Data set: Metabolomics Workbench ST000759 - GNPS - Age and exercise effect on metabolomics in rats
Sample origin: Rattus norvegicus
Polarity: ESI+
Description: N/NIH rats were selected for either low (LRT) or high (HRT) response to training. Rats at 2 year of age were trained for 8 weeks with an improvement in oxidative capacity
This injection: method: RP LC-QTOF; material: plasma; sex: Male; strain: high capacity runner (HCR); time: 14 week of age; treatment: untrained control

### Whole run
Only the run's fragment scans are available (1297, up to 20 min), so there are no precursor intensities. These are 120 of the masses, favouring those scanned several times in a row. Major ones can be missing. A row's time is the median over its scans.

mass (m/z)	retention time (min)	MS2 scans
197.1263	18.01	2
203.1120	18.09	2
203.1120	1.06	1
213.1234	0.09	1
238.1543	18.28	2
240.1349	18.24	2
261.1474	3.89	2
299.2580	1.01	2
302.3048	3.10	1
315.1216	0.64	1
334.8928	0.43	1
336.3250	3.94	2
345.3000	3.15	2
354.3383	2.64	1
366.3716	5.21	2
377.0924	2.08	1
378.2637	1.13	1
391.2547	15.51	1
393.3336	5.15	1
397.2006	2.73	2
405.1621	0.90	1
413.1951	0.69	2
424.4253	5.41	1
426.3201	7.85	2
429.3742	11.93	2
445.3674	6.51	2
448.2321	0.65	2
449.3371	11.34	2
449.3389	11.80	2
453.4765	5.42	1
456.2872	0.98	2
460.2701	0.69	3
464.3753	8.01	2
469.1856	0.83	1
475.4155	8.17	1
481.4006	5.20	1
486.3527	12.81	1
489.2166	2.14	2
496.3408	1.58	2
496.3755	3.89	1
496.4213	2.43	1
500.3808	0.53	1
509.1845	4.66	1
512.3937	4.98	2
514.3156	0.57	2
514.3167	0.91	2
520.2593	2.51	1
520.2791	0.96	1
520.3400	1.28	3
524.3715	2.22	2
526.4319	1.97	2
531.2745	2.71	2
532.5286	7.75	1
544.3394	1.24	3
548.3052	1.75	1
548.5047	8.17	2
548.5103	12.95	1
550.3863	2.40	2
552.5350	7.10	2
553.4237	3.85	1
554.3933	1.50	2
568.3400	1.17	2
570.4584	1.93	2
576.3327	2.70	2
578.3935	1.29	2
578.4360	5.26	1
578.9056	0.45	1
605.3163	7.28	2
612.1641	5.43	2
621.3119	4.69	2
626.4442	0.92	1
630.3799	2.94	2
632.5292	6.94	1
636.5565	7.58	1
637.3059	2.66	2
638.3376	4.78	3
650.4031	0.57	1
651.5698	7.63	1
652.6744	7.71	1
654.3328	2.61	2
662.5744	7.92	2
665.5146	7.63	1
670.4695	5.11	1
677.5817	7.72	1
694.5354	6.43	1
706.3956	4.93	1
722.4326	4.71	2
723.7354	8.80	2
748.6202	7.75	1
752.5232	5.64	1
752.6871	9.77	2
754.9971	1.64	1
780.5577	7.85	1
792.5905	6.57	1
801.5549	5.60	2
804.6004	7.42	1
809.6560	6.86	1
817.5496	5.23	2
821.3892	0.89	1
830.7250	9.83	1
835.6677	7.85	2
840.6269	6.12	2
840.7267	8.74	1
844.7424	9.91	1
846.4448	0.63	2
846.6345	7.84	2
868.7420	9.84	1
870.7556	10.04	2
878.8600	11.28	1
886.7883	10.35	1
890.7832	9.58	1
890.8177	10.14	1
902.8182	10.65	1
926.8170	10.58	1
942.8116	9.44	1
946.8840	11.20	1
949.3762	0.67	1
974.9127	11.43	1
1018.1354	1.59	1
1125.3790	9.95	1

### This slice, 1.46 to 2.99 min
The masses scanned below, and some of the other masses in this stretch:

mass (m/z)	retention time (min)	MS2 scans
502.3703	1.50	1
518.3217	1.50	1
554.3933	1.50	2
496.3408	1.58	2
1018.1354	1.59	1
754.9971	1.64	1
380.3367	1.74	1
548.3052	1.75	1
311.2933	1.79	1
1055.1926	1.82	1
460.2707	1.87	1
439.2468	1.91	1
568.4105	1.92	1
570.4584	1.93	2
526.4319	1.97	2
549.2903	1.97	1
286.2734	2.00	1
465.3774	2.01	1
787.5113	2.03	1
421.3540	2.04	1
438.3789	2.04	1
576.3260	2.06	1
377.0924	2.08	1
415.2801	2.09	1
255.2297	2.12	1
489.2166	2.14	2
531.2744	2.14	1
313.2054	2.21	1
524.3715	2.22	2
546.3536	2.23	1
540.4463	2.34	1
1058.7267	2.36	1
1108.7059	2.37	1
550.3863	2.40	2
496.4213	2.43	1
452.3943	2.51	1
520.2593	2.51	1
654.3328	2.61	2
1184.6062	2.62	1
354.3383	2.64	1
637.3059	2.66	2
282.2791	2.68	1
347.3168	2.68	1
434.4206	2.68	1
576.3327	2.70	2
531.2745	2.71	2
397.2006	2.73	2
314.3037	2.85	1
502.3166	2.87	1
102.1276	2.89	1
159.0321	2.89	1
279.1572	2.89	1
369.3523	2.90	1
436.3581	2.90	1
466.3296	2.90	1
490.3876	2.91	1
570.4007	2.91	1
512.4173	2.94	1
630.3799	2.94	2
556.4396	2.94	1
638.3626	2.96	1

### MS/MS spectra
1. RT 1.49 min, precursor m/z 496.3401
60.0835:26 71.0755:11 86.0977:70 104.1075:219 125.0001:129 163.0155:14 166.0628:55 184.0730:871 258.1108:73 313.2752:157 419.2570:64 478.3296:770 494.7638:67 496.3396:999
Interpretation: Level 3: LPC 16:0 | C24H50NO7P | [M+H]+. Branching and the place of the chain on the backbone are not determined.
Fragment ions:
  86.0977 C5H12N+
  104.1075 C5H14NO+
  125.0001 C2H6O4P+
  166.0628 C5H13NO3P+
  184.0730 C5H15NO4P+
  313.2752 C19H37O3+
  419.2570 C21H40O6P+
  478.3296 C24H49NO6P+ (loss of H2O)
  496.3396 precursor

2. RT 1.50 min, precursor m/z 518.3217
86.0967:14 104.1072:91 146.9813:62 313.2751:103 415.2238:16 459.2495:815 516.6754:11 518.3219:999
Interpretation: Appears at about the same time as scan 1, and together they fit one molecule, C24H50NO7P, as [M+H]+ there and [M+Na]+ here. [M+Na]+ of LPC 16:0, C24H50NO7P; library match, given at the level the spectrum supports. Class: lysophosphatidylcholine.
Fragment ions:
  86.0967 C5H12N+
  104.1072 C5H14NO+
  146.9813 C2H5NaO4P+
  313.2751 C19H37O3+
  459.2495 C21H41NaO7P+ (loss of C3H9N)
  518.3219 precursor

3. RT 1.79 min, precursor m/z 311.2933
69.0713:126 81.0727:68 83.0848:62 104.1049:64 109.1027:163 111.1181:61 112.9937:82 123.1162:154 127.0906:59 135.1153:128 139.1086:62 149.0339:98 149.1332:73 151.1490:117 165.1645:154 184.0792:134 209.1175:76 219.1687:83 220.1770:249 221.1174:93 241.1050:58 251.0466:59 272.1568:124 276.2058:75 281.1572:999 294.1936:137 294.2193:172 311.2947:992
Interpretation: Small ions: 165.1645 C12H21+, 151.1490 C11H19+, 111.1181 C8H15+, 83.0848 C6H11+.

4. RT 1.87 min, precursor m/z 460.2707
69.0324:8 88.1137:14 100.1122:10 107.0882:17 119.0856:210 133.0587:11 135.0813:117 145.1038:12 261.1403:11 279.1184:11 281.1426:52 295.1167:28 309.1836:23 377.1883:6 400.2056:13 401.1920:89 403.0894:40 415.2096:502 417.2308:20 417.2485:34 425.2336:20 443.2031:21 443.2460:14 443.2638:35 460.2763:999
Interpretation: Small ions: 135.0813 C9H11O+, 119.0856 C9H11+. Ranked ion formulas (unconfirmed): C26H38NO6+, score 0.42.

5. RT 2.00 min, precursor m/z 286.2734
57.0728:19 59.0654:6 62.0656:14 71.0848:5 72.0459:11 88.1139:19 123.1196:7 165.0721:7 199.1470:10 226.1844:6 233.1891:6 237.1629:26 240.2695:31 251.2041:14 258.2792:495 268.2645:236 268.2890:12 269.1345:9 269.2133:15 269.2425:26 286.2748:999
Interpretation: Losses from the precursor: CO to 258.2792. Ranked ion formulas (unconfirmed): C17H36NO2+, score 0.94. The first would be C17H35NO2 as [M+H]+. Assuming C17H36NO2+: fragment formulas: 268.2645 C17H34NO+, 258.2792 C16H36NO+, 240.2695 C16H34N+.

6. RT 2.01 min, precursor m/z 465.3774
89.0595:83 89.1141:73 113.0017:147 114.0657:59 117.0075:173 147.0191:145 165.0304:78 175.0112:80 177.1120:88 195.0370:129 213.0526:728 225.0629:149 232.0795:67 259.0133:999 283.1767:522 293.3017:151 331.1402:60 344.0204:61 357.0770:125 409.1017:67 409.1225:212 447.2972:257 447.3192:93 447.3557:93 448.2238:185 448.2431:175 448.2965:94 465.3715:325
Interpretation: Small ions: 114.0657 C4H8N3O+, 89.0595 C4H9O2+.

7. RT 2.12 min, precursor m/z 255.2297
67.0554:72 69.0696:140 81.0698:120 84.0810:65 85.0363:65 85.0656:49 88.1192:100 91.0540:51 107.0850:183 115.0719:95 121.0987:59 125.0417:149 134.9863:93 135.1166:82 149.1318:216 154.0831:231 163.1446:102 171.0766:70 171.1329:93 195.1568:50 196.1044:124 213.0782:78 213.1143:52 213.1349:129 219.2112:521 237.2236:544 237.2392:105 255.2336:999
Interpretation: Small ions: 69.0696 C5H9+.

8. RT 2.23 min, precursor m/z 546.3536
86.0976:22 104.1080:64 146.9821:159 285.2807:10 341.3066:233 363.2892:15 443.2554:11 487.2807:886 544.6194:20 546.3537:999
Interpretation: [M+Na]+ of LPC 18:0, C26H54NO7P; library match, given at the level the spectrum supports. The spectrum gives chain length, not branching or attachment site. Belongs to lysophosphatidylcholine.
Fragment ions:
  104.1080 C5H14NO+
  146.9821 C2H5NaO4P+
  341.3066 C21H41O3+
  487.2807 C23H45NaO7P+ (loss of C3H9N)
  546.3537 precursor

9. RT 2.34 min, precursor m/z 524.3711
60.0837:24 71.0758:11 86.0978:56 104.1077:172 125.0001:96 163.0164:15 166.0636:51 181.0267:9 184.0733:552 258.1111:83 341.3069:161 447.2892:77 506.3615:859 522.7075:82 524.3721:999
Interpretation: Comes out with scan 8, and together they fit one molecule, C26H54NO7P, as [M+Na]+ there and [M+H]+ here. lysophosphatidylcholine; LPC 18:0; C26H54NO7P; [M+H]+. Branching and the place of the chain on the backbone are not determined.
Fragment ions:
  104.1077 C5H14NO+
  125.0001 C2H6O4P+
  166.0636 C5H13NO3P+
  184.0733 C5H15NO4P+
  341.3069 C21H41O3+
  447.2892 C23H44O6P+
  506.3615 C26H53NO6P+ (loss of H2O)
  524.3721 precursor

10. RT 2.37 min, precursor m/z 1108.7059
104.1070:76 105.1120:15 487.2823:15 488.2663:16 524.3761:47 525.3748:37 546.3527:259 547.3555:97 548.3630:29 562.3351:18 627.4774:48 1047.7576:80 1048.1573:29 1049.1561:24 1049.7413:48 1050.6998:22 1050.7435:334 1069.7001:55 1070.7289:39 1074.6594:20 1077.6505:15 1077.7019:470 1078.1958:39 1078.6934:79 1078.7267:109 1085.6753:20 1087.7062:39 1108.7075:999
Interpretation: Losses from the precursor: CH2O to 1078.6934. Small ions: 104.1070 C5H14NO+. Commonly read as 104.1070 (choline), though other structures fit.

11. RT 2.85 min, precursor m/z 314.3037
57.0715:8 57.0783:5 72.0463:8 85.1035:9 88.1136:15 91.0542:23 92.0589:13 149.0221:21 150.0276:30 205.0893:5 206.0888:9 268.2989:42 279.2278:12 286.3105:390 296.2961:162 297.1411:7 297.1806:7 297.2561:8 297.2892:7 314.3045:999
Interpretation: Ion C19H40NO2+, likely [M+H]+ of C19H39NO2; structure open.
Fragment ions:
  91.0542 C7H7+
  268.2989 C18H38N+ (loss of CH2O2)
  286.3105 C18H40NO+ (loss of CO)
  296.2961 C19H38NO+ (loss of H2O)
  314.3045 precursor
Candidates for C19H39NO2 [M+H]+, with the chance of each:
  16% N-(1-hydroxyoctadecan-2-yl)formamide, CCCCCCCCCCCCCCCCC(CO)NC=O
  84% something else

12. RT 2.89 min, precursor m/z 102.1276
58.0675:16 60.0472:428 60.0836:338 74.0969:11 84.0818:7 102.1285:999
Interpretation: Best ion formula, uncertain: C6H16N+.

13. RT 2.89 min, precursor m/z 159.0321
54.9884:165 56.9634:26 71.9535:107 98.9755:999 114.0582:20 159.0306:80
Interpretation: Reads as inorganic or metal-containing ion.

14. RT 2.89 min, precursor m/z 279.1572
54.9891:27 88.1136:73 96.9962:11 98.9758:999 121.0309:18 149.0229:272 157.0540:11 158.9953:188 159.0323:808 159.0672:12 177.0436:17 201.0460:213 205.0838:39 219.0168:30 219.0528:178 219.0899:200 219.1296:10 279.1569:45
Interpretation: Probably not a sample metabolite as such: calcium adduct ion, CaC10H27N2O4+.

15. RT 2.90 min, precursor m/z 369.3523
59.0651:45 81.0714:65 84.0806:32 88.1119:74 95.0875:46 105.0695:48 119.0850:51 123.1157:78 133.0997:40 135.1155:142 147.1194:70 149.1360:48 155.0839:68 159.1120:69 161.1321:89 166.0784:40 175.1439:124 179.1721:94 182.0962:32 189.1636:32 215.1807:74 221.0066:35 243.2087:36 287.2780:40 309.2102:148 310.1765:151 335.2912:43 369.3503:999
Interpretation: Small ions: 88.1119 C5H14N+, 84.0806 C5H10N+. Commonly read as 84.0806 (lysine or pipecolate immonium), though other structures fit.

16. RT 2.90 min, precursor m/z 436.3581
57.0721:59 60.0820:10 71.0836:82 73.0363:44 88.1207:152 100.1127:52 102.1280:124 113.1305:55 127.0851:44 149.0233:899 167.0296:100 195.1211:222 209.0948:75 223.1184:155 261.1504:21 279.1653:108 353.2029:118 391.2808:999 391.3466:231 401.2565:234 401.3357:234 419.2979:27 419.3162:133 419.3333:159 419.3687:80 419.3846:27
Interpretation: Losses from the precursor: NH3 to 419.3333. Small ions: 102.1280 C6H16N+, 100.1127 C6H14N+.

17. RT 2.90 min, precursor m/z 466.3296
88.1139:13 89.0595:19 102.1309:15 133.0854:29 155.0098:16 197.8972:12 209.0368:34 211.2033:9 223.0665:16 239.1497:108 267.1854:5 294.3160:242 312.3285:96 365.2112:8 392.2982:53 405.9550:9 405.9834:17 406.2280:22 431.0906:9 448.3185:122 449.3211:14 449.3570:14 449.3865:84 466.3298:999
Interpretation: Ion C23H49NO6P+, likely [M+H]+ of C23H48NO6P; structure open. Likely class: Glycerophospholipids.
Fragment ions:
  155.0098 C3H8O5P+
  294.3160 C20H40N+
  312.3285 C20H42NO+
  448.3185 C23H47NO5P+ (loss of H2O)
  466.3298 precursor

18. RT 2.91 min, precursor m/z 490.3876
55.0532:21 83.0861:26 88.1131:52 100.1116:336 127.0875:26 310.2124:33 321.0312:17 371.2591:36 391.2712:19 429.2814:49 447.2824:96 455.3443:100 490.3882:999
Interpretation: Ion C30H52NO4+, likely [M+H]+ of C30H51NO4; structure open. Likely class: Steroids and steroid derivatives. A better scan would help confirm this.
Fragment ions:
  55.0532 C4H7+
  83.0861 C6H11+
  88.1131 C5H14N+
  100.1116 C6H14N+
  490.3882 precursor

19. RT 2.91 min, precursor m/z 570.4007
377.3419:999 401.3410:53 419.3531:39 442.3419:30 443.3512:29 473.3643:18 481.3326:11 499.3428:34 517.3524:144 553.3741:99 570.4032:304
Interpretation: Tentatively CCCCCCCCCCCCCCCCCCCc1cc(O)cc(OC2OC(C(=O)O)C(O)C(O)C2O)c1 or a related isomer (C31H52O8, [M+NH4]+).
Fragment ions:
  377.3419 C25H45O2+
  401.3410 C27H45O2+
  517.3524 C31H49O6+ (loss of 2 H2O + NH3)
  553.3741 C31H53O8+ (loss of NH3)
  570.4032 precursor

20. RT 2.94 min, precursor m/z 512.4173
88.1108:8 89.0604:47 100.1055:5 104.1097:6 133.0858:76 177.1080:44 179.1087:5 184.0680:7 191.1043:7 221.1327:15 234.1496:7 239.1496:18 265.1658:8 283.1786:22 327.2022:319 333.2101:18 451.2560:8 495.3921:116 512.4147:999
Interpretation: Ion C26H58NO8+, likely [M+NH4]+ of C26H54O8; structure open. Likely class: Organooxygen compounds.
Fragment ions:
  89.0604 C4H9O2+
  133.0858 C6H13O3+
  239.1496 C10H23O6+
  327.2022 C14H31O8+
  495.3921 C26H55O8+ (loss of NH3)
  512.4147 precursor
Candidates for C26H54O8 [M+NH4]+, with the chance of each:
  14% Dodecylheptaglycol, CCCCCCCCCCCCOCCOCCOCCOCCOCCOCCOCCO
  7% CCCCCCCCCCC(C)OCCOCCOCCOCCOCCOCCOCCO (in silico)
  6% CCCCCCCC(CCCC)OCCOCCOCCOCCOCCOCCOCCO
  73% something else

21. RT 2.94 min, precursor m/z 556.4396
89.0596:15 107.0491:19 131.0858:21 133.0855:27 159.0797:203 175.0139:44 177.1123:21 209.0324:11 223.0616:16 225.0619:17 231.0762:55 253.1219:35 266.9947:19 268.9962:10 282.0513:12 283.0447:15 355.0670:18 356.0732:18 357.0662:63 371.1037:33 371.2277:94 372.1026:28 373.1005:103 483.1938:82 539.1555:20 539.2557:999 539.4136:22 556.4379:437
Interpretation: Best ion formula, uncertain: C28H62NO9+. Some main peaks are unassigned, so the spectrum may be mixed.

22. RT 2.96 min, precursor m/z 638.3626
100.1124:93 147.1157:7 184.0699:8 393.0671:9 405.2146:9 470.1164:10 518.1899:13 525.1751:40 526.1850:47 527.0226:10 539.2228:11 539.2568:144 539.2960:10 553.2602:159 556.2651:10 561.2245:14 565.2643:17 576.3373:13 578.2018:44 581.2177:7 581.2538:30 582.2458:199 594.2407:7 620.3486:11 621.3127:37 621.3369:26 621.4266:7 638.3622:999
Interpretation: Losses from the precursor: NH3 to 621.3369. Small ions: 100.1124 C6H14N+.

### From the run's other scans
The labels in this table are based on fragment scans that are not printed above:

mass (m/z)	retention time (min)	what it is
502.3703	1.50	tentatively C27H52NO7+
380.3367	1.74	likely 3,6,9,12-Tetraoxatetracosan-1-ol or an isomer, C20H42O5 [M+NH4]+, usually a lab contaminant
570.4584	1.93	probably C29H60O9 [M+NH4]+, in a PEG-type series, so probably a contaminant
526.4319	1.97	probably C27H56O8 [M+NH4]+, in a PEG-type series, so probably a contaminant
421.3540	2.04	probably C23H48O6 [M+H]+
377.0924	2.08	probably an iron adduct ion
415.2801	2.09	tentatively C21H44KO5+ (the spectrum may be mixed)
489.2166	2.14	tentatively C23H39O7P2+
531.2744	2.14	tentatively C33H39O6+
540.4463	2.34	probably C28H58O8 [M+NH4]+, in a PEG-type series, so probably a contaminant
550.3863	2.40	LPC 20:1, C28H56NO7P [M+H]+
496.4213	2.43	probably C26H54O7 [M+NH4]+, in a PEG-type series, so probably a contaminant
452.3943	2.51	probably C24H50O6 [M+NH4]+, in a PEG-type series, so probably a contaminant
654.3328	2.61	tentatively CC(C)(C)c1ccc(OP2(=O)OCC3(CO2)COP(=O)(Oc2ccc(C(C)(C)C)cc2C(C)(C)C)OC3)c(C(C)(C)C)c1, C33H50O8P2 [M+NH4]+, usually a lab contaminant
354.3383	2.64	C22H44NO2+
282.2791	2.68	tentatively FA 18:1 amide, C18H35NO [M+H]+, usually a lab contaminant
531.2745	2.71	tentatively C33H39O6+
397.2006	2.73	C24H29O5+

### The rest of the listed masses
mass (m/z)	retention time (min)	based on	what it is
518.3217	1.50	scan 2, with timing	probably [M+Na]+ of the molecule that gives 496.3408 (LPC 16:0)
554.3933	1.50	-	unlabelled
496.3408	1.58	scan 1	LPC 16:0, C24H50NO7P [M+H]+
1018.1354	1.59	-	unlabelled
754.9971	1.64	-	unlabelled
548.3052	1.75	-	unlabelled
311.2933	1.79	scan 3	unlabelled
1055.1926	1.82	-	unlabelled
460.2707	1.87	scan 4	unlabelled
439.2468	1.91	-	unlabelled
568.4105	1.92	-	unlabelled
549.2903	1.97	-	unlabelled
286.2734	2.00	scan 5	unlabelled
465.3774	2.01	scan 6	unlabelled
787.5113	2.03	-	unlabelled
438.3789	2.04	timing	probably [M+NH4]+ of the molecule that gives 421.3540 (C23H48O6)
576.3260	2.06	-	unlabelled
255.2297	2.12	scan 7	unlabelled
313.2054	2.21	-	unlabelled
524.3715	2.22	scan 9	LPC 18:0, C26H54NO7P [M+H]+
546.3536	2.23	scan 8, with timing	probably [M+Na]+ of the molecule that gives 524.3715 (LPC 18:0)
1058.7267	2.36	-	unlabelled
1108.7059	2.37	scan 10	unlabelled
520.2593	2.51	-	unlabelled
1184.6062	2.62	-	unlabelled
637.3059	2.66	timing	probably [M+H]+ of the molecule that gives 654.3328 (C33H50O8P2), usually a lab contaminant
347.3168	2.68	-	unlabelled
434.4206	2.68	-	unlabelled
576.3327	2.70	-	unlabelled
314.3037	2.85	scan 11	probably C19H39NO2 [M+H]+
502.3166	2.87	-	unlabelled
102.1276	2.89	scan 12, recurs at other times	tentatively C6H16N+ (perhaps background, or a peak's tail)
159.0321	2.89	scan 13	probably an inorganic or metal-containing ion
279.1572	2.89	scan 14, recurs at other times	probably a calcium adduct ion (perhaps background, or a peak's tail)
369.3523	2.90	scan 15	unlabelled
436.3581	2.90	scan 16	unlabelled
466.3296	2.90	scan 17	probably C23H48NO6P [M+H]+
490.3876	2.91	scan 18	probably C30H51NO4 [M+H]+
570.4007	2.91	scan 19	tentatively CCCCCCCCCCCCCCCCCCCc1cc(O)cc(OC2OC(C(=O)O)C(O)C(O)C2O)c1 or an isomer, C31H52O8 [M+NH4]+
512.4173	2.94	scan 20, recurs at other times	probably C26H54O8 [M+NH4]+ (perhaps background, or a peak's tail)
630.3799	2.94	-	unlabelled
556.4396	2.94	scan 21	tentatively C28H62NO9+ (the spectrum may be mixed)
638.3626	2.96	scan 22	unlabelled

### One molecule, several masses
- At 1.58 min, 2 masses probably come from one molecule, LPC 16:0 (C24H50NO7P): 496.3408 [M+H]+ and 518.3217 [M+Na]+.
- At 2.04 min, 2 masses probably come from one molecule, C23H48O6: 421.3540 [M+H]+ and 438.3789 [M+NH4]+.
- At 2.22 min, 2 masses probably come from one molecule, LPC 18:0 (C26H54NO7P): 524.3715 [M+H]+ and 546.3536 [M+Na]+.
- At 2.61 min, 2 masses probably come from one molecule, tentatively CC(C)(C)c1ccc(OP2(=O)OCC3(CO2)COP(=O)(Oc2ccc(C(C)(C)C)cc2C(C)(C)C)OC3)c(C(C)(C)C)c1 (C33H50O8P2), usually a lab contaminant: 654.3328 [M+NH4]+ and 637.3059 [M+H]+.